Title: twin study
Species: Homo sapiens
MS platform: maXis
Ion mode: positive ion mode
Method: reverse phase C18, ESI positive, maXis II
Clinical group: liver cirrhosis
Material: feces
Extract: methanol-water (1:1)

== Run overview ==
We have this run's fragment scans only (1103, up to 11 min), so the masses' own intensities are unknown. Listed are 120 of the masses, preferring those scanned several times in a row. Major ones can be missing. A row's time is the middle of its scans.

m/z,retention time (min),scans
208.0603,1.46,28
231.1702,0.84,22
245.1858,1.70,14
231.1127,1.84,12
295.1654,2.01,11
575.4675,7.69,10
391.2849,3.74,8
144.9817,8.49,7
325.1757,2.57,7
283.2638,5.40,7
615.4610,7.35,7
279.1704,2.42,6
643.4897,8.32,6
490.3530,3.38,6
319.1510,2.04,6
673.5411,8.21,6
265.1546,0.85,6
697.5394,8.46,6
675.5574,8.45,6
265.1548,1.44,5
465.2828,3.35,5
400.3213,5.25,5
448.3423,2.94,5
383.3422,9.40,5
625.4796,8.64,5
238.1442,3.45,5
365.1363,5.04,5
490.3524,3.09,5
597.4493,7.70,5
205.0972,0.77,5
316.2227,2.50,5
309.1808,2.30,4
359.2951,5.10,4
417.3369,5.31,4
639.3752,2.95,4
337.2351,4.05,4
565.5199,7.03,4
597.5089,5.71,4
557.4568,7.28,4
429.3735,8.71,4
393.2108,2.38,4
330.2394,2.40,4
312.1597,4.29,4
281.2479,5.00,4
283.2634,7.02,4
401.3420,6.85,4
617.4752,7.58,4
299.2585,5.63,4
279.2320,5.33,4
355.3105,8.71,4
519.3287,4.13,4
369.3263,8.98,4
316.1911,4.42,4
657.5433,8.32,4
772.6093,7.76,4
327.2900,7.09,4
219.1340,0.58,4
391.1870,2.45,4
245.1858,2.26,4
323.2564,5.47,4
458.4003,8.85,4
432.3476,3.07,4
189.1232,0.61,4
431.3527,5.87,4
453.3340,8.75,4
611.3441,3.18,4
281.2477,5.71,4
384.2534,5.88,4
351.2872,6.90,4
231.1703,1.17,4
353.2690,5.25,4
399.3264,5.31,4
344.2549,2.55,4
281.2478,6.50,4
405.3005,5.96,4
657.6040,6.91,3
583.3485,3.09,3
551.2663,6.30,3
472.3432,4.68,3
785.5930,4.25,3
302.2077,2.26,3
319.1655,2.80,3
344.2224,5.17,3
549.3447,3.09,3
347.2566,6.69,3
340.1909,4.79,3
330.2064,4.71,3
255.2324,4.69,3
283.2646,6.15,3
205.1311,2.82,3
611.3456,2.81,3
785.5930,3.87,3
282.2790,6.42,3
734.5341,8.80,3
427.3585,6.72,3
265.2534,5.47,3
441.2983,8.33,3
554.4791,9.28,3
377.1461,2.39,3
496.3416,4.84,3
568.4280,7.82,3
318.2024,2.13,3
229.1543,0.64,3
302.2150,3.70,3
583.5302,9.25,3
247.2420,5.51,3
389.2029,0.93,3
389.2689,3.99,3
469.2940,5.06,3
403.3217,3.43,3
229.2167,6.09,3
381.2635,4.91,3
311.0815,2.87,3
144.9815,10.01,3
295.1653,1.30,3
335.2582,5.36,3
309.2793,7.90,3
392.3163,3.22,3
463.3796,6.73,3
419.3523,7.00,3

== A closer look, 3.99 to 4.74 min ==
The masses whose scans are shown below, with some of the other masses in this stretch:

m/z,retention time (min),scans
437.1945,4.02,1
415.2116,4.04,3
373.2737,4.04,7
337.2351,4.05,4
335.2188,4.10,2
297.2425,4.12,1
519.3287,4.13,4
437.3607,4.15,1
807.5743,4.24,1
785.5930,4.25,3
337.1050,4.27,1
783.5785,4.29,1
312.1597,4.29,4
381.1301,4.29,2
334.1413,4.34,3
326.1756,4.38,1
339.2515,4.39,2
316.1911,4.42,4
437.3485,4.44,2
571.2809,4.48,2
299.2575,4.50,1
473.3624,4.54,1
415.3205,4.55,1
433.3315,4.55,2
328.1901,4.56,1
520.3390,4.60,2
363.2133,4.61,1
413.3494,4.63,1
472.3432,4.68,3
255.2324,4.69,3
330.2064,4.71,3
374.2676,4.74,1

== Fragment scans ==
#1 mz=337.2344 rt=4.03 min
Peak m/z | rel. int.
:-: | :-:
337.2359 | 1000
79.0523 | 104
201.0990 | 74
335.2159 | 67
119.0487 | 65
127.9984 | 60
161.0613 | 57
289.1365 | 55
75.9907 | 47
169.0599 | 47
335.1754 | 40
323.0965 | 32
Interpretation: Ion formula probably C20H33O4+. This scan alone may not settle the call.

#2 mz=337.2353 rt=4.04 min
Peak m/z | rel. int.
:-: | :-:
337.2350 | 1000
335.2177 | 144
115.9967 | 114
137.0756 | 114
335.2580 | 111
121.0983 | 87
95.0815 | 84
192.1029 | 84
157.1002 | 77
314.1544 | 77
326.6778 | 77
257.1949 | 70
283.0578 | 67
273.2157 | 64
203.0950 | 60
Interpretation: Ion formula probably C20H33O4+. This scan alone may not settle the call.

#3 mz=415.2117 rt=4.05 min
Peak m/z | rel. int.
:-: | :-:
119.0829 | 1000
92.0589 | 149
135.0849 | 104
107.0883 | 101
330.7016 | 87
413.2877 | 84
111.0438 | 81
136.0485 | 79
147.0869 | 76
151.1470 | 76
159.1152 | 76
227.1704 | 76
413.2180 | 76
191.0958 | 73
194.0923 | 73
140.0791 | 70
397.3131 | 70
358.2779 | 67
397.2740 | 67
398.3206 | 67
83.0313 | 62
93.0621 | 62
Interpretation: Ion formula C24H31O6+; adduct and structure open. Much of the strong signal is not assigned to this ion.

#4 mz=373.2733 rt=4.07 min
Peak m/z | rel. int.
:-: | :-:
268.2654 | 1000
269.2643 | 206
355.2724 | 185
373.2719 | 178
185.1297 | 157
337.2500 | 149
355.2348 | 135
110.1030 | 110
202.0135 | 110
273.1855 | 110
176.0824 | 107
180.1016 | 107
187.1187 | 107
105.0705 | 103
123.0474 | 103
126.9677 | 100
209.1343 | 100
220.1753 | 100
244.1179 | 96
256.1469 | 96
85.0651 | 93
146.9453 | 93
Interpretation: Ion formula probably C24H37O3+. Much of the strong signal is not assigned to this ion.

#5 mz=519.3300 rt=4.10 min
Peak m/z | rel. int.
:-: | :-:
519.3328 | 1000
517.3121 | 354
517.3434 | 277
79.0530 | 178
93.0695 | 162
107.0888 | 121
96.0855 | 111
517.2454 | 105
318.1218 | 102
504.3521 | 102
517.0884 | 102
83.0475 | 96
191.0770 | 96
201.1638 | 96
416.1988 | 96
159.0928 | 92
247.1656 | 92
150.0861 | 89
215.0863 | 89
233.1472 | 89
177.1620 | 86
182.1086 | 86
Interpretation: Low-mass fragments fit 93.0695 C7H9+. No formula scored well. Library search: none.

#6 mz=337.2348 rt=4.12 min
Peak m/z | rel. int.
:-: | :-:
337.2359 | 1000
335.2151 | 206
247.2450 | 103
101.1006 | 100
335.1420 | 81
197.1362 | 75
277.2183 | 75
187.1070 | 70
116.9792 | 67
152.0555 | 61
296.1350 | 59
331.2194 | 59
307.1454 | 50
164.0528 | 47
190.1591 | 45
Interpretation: Ion formula probably C20H33O4+. This scan alone may not settle the call.

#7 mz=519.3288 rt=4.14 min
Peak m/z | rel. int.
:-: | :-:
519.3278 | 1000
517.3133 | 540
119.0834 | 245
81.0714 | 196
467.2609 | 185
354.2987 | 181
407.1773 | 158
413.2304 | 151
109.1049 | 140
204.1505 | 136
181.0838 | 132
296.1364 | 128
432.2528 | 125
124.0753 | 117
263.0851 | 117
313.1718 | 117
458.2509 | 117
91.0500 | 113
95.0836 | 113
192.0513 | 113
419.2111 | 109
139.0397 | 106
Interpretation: Ion formula C28H48NaO7+; adduct and structure open. This ion alone may not settle the call.

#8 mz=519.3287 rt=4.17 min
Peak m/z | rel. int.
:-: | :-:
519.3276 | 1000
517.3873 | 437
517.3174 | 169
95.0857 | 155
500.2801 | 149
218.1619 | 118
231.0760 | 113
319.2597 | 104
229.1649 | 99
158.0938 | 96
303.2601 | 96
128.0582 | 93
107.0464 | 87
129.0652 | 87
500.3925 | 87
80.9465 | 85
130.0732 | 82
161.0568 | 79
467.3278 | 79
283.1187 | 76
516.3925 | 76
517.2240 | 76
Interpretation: Low-mass fragments fit 129.0652 C5H9N2O2+, 95.0857 C7H11+. No formula scored well. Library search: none.

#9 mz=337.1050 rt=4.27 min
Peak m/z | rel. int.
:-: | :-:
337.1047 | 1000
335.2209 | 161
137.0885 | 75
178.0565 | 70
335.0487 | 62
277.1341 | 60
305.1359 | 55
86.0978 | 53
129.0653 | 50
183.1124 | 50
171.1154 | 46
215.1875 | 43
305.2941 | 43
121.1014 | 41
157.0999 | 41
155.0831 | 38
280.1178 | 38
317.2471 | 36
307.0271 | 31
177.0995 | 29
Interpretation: Low-mass fragments fit 129.0653 C5H9N2O2+, 121.1014 C9H13+. No formula scored well. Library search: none.

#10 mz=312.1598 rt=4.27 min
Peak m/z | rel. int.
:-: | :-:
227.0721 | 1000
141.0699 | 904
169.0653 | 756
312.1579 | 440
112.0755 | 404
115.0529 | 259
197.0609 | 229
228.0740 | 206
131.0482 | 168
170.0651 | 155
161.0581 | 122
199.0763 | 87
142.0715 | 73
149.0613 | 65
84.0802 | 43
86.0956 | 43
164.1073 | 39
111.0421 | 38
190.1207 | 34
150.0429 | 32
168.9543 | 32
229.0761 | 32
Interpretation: Ion formula C19H22NO3+; adduct and structure open. Estimated probability 1.00. Class: Benzodioxoles.
Annotated peaks:
- 84.0802 C5H10N+
- 86.0956 C5H12N+
- 112.0755 C6H10NO+
- 115.0529 C9H7+
- 131.0482 C9H7O+
- 141.0699 C11H9+
- 169.0653 C12H9O+
- 312.1579 C19H22NO3+ precursor

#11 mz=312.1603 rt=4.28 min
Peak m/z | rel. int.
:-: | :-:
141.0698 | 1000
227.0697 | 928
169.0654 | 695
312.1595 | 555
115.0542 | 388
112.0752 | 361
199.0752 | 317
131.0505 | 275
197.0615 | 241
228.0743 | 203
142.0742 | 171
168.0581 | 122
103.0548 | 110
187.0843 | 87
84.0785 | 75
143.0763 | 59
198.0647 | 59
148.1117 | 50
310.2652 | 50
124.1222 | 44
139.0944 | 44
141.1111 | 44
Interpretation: [M+H]+ of C19H21NO3; best candidate, uncertain: Piperettine, O=C(C=CC=CC=Cc1ccc2c(c1)OCO2)N1CCCCC1. Estimated probability 0.68. Class: Benzodioxoles.
Candidates for C19H21NO3 [M+H]+, with the chance of each:
- Piperettine, O=C(C=CC=CC=Cc1ccc2c(c1)OCO2)N1CCCCC1 (0.68)
- other (0.32)
Annotated peaks:
- 103.0548 C8H7+
- 112.0752 C6H10NO+
- 115.0542 C9H7+
- 141.0698 C11H9+
- 148.1117 C10H14N+
- 169.0654 C12H9O+
- 199.0752 C13H11O2+
- 227.0697 C14H11O3+
- 312.1595 C19H22NO3+ precursor

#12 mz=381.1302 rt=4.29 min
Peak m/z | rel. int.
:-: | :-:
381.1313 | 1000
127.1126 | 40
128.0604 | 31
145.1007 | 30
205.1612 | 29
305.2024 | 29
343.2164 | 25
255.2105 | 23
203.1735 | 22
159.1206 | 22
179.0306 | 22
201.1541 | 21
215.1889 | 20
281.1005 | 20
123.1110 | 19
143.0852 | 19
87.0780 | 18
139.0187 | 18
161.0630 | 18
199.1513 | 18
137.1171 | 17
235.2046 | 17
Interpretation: Ion formula probably C20H22NaO6+.

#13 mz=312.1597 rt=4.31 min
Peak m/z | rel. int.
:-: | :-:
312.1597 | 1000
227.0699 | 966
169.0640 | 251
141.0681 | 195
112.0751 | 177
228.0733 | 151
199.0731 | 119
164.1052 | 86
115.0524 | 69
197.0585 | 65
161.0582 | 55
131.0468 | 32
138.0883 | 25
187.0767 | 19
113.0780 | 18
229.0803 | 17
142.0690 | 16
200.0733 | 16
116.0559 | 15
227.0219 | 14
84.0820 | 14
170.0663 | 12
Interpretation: [M+H]+ of C19H21NO3; best candidate, uncertain: Piperettine, O=C(C=CC=CC=Cc1ccc2c(c1)OCO2)N1CCCCC1. This scan alone may not settle the call. Estimated probability 0.65.
Candidates for C19H21NO3 [M+H]+, with the chance of each:
- Piperettine, O=C(C=CC=CC=Cc1ccc2c(c1)OCO2)N1CCCCC1 (0.65)
- other (0.35)
Annotated peaks:
- 112.0751 C6H10NO+
- 169.0640 C12H9O+
- 197.0585 C13H9O2+
- 227.0699 C14H11O3+
- 312.1597 C19H22NO3+ precursor

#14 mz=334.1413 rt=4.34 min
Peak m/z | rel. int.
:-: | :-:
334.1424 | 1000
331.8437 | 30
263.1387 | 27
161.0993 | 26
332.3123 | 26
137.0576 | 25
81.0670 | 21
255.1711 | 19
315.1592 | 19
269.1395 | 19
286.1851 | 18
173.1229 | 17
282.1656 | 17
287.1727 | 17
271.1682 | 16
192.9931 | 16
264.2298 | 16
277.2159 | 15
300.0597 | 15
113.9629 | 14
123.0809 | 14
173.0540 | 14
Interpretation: Elutes with scan 11, and the two masses fit one molecule, C19H21NO3, as [M+H]+ there and [M+Na]+ here. So this ion is probably C19H21NNaO3+.

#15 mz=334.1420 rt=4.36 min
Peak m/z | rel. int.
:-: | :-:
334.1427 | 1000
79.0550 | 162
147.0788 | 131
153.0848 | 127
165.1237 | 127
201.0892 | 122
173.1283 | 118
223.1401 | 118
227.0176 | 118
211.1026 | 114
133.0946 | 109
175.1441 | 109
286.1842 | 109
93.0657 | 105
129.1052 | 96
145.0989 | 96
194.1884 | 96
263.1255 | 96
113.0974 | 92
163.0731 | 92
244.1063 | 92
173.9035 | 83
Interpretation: Comes out with scan 11, and the two masses fit one molecule, C19H21NO3, as [M+H]+ there and [M+Na]+ here. So this ion is probably C19H21NNaO3+.

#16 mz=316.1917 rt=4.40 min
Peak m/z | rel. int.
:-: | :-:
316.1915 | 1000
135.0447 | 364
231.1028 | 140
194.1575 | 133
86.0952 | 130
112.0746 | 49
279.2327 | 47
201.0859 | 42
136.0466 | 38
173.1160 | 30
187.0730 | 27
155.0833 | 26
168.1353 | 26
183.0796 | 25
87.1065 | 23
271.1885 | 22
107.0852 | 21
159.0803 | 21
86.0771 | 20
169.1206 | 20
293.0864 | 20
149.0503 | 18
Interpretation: [M+H]+ of C19H25NO3; a weak lead is piperettine, O=C(CCCCC=Cc1ccc2c(c1)OCO2)N1CCCCC1 or something close to it. Estimated probability 0.56. Class: Benzodioxoles.
Candidates for C19H25NO3 [M+H]+, with the chance of each:
- piperettine, O=C(CCCCC=Cc1ccc2c(c1)OCO2)N1CCCCC1 (0.34)
- other (0.66)
Annotated peaks:
- 86.0952 C5H12N+
- 107.0852 C8H11+
- 112.0746 C6H10NO+
- 135.0447 C8H7O2+
- 159.0803 C11H11O+
- 173.1160 C9H17O3+
- 183.0796 C13H11O+
- 316.1915 C19H26NO3+ precursor

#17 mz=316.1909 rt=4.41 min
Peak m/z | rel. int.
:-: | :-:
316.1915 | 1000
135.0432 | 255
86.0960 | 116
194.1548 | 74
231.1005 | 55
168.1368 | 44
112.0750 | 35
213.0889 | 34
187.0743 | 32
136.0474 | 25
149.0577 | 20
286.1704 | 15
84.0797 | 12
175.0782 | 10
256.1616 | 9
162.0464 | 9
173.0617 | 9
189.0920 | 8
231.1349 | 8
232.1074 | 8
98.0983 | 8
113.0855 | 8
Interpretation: Likely piperettine, O=C(CCCCC=Cc1ccc2c(c1)OCO2)N1CCCCC1 (C19H25NO3, [M+H]+). Estimated probability 0.77. Class: Benzodioxoles.
Candidates for C19H25NO3 [M+H]+, with the chance of each:
- piperettine, O=C(CCCCC=Cc1ccc2c(c1)OCO2)N1CCCCC1 (0.77)
- other (0.23)
Annotated peaks:
- 84.0797 C5H10N+ tetrahydropyridinium (piperidine type)
- 86.0960 C5H12N+ (piece *N1CCCCC1)
- 112.0750 C6H10NO+ (piece *C(=O)N1CCCCC1)
- 135.0432 C8H7O2+
- 187.0743 C12H11O2+
- 231.1005 C14H15O3+ (piece *C(=O)CCCCC=Cc1ccc2c(c1)OCO2)
- 316.1915 C19H26NO3+ precursor

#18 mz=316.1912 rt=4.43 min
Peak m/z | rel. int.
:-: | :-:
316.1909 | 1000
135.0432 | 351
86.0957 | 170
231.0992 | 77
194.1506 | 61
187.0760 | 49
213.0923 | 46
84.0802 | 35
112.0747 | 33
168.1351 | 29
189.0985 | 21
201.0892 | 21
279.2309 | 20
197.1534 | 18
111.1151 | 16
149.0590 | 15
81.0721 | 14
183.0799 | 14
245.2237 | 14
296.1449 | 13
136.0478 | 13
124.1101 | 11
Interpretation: Likely piperettine, O=C(CCCCC=Cc1ccc2c(c1)OCO2)N1CCCCC1 (C19H25NO3, [M+H]+). Estimated probability 0.77. Class: Benzodioxoles.
Candidates for C19H25NO3 [M+H]+, with the chance of each:
- piperettine, O=C(CCCCC=Cc1ccc2c(c1)OCO2)N1CCCCC1 (0.77)
- other (0.23)
Annotated peaks:
- 84.0802 C5H10N+ tetrahydropyridinium (piperidine type)
- 86.0957 C5H12N+ (piece *N1CCCCC1)
- 112.0747 C6H10NO+ (piece *C(=O)N1CCCCC1)
- 135.0432 C8H7O2+
- 149.0590 C9H9O2+ (piece *C=Cc1ccc2c(c1)OCO2)
- 183.0799 C13H11O+
- 187.0760 C12H11O2+
- 197.1534 C12H21O2+
- 316.1909 C19H26NO3+ precursor

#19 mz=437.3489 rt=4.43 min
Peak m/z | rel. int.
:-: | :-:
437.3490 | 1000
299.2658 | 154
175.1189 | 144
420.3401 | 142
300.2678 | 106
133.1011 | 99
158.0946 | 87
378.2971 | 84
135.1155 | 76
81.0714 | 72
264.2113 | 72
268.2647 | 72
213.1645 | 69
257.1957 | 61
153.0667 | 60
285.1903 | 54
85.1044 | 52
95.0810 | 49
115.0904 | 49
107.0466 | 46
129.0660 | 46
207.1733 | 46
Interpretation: Low-mass fragments fit 133.1011 C10H13+. No formula scored well. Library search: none.

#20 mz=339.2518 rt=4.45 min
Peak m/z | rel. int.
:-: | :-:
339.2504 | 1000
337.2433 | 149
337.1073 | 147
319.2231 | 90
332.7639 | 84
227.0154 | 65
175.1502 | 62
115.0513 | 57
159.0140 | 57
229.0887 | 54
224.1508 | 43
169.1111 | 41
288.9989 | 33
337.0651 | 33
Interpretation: Ion formula probably C20H35O4+. This scan alone may not settle the call.

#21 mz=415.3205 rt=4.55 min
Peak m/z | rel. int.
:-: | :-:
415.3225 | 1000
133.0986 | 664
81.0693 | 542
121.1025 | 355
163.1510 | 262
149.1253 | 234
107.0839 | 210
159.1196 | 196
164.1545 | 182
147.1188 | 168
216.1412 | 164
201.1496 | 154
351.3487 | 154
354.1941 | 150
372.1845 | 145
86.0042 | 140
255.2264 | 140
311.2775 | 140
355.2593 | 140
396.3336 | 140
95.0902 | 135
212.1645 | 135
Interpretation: Ion formula C27H43O3+; adduct and structure open. Much of the strong signal is not assigned to this ion.

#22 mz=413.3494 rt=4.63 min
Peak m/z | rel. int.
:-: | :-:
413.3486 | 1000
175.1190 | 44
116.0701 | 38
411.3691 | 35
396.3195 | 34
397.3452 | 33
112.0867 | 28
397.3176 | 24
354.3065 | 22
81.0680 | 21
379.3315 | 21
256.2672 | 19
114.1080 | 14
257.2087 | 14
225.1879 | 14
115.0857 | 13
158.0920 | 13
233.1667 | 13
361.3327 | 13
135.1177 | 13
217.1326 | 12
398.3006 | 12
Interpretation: [M+H]+ of C22H44N4O3; a weak lead is C16:0 N-Acyl Arginine, CCCCCCCCCCCCCCCC(=O)NC(CCCN=C(N)N)C(=O)O or something close to it.

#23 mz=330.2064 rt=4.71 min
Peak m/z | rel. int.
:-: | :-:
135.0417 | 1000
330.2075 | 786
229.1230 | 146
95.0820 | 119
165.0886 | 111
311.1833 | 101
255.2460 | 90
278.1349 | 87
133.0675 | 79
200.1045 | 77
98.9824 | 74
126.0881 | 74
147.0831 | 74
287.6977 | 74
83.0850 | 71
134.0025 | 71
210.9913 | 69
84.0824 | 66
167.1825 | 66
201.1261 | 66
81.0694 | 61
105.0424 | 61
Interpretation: Ion formula probably C20H28NO3+. Much of the strong signal is not assigned to this ion.

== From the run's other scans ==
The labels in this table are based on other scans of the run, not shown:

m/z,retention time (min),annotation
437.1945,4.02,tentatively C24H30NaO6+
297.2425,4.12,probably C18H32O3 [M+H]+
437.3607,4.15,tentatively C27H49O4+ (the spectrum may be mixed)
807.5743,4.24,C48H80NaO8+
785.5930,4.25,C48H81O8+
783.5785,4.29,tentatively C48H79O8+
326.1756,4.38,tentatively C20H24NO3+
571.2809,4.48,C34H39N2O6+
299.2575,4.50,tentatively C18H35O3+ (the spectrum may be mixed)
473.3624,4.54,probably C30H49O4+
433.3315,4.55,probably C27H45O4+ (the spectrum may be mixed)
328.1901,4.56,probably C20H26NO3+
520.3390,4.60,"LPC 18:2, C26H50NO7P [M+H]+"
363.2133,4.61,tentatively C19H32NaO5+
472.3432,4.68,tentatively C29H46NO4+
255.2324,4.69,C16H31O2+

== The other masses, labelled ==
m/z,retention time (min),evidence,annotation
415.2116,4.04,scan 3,probably C24H31O6+ (the spectrum may be mixed)
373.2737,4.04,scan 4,tentatively C24H37O3+ (the spectrum may be mixed)
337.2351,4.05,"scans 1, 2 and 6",tentatively C20H33O4+
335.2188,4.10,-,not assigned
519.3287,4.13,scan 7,probably C28H48NaO7+
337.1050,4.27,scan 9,not assigned
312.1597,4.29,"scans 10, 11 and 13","tentatively Piperettine, C19H21NO3 [M+H]+"
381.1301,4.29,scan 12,tentatively C20H22NaO6+
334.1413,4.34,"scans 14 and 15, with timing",probably [M+Na]+ of the molecule that gives 312.1597 (tentatively Piperettine)
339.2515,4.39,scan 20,tentatively C20H35O4+
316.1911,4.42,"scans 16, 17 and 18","likely piperettine, C19H25NO3 [M+H]+"
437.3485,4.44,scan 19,not assigned
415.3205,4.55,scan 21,probably C27H43O3+ (the spectrum may be mixed)
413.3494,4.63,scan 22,"tentatively C16:0 N-Acyl Arginine or an isomer, C22H44N4O3 [M+H]+"
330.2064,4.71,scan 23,tentatively C20H28NO3+ (the spectrum may be mixed)
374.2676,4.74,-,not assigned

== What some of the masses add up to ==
- At 4.29 min, 2 masses probably come from one molecule, tentatively Piperettine (C19H21NO3): 312.1597 [M+H]+ and 334.1413 [M+Na]+.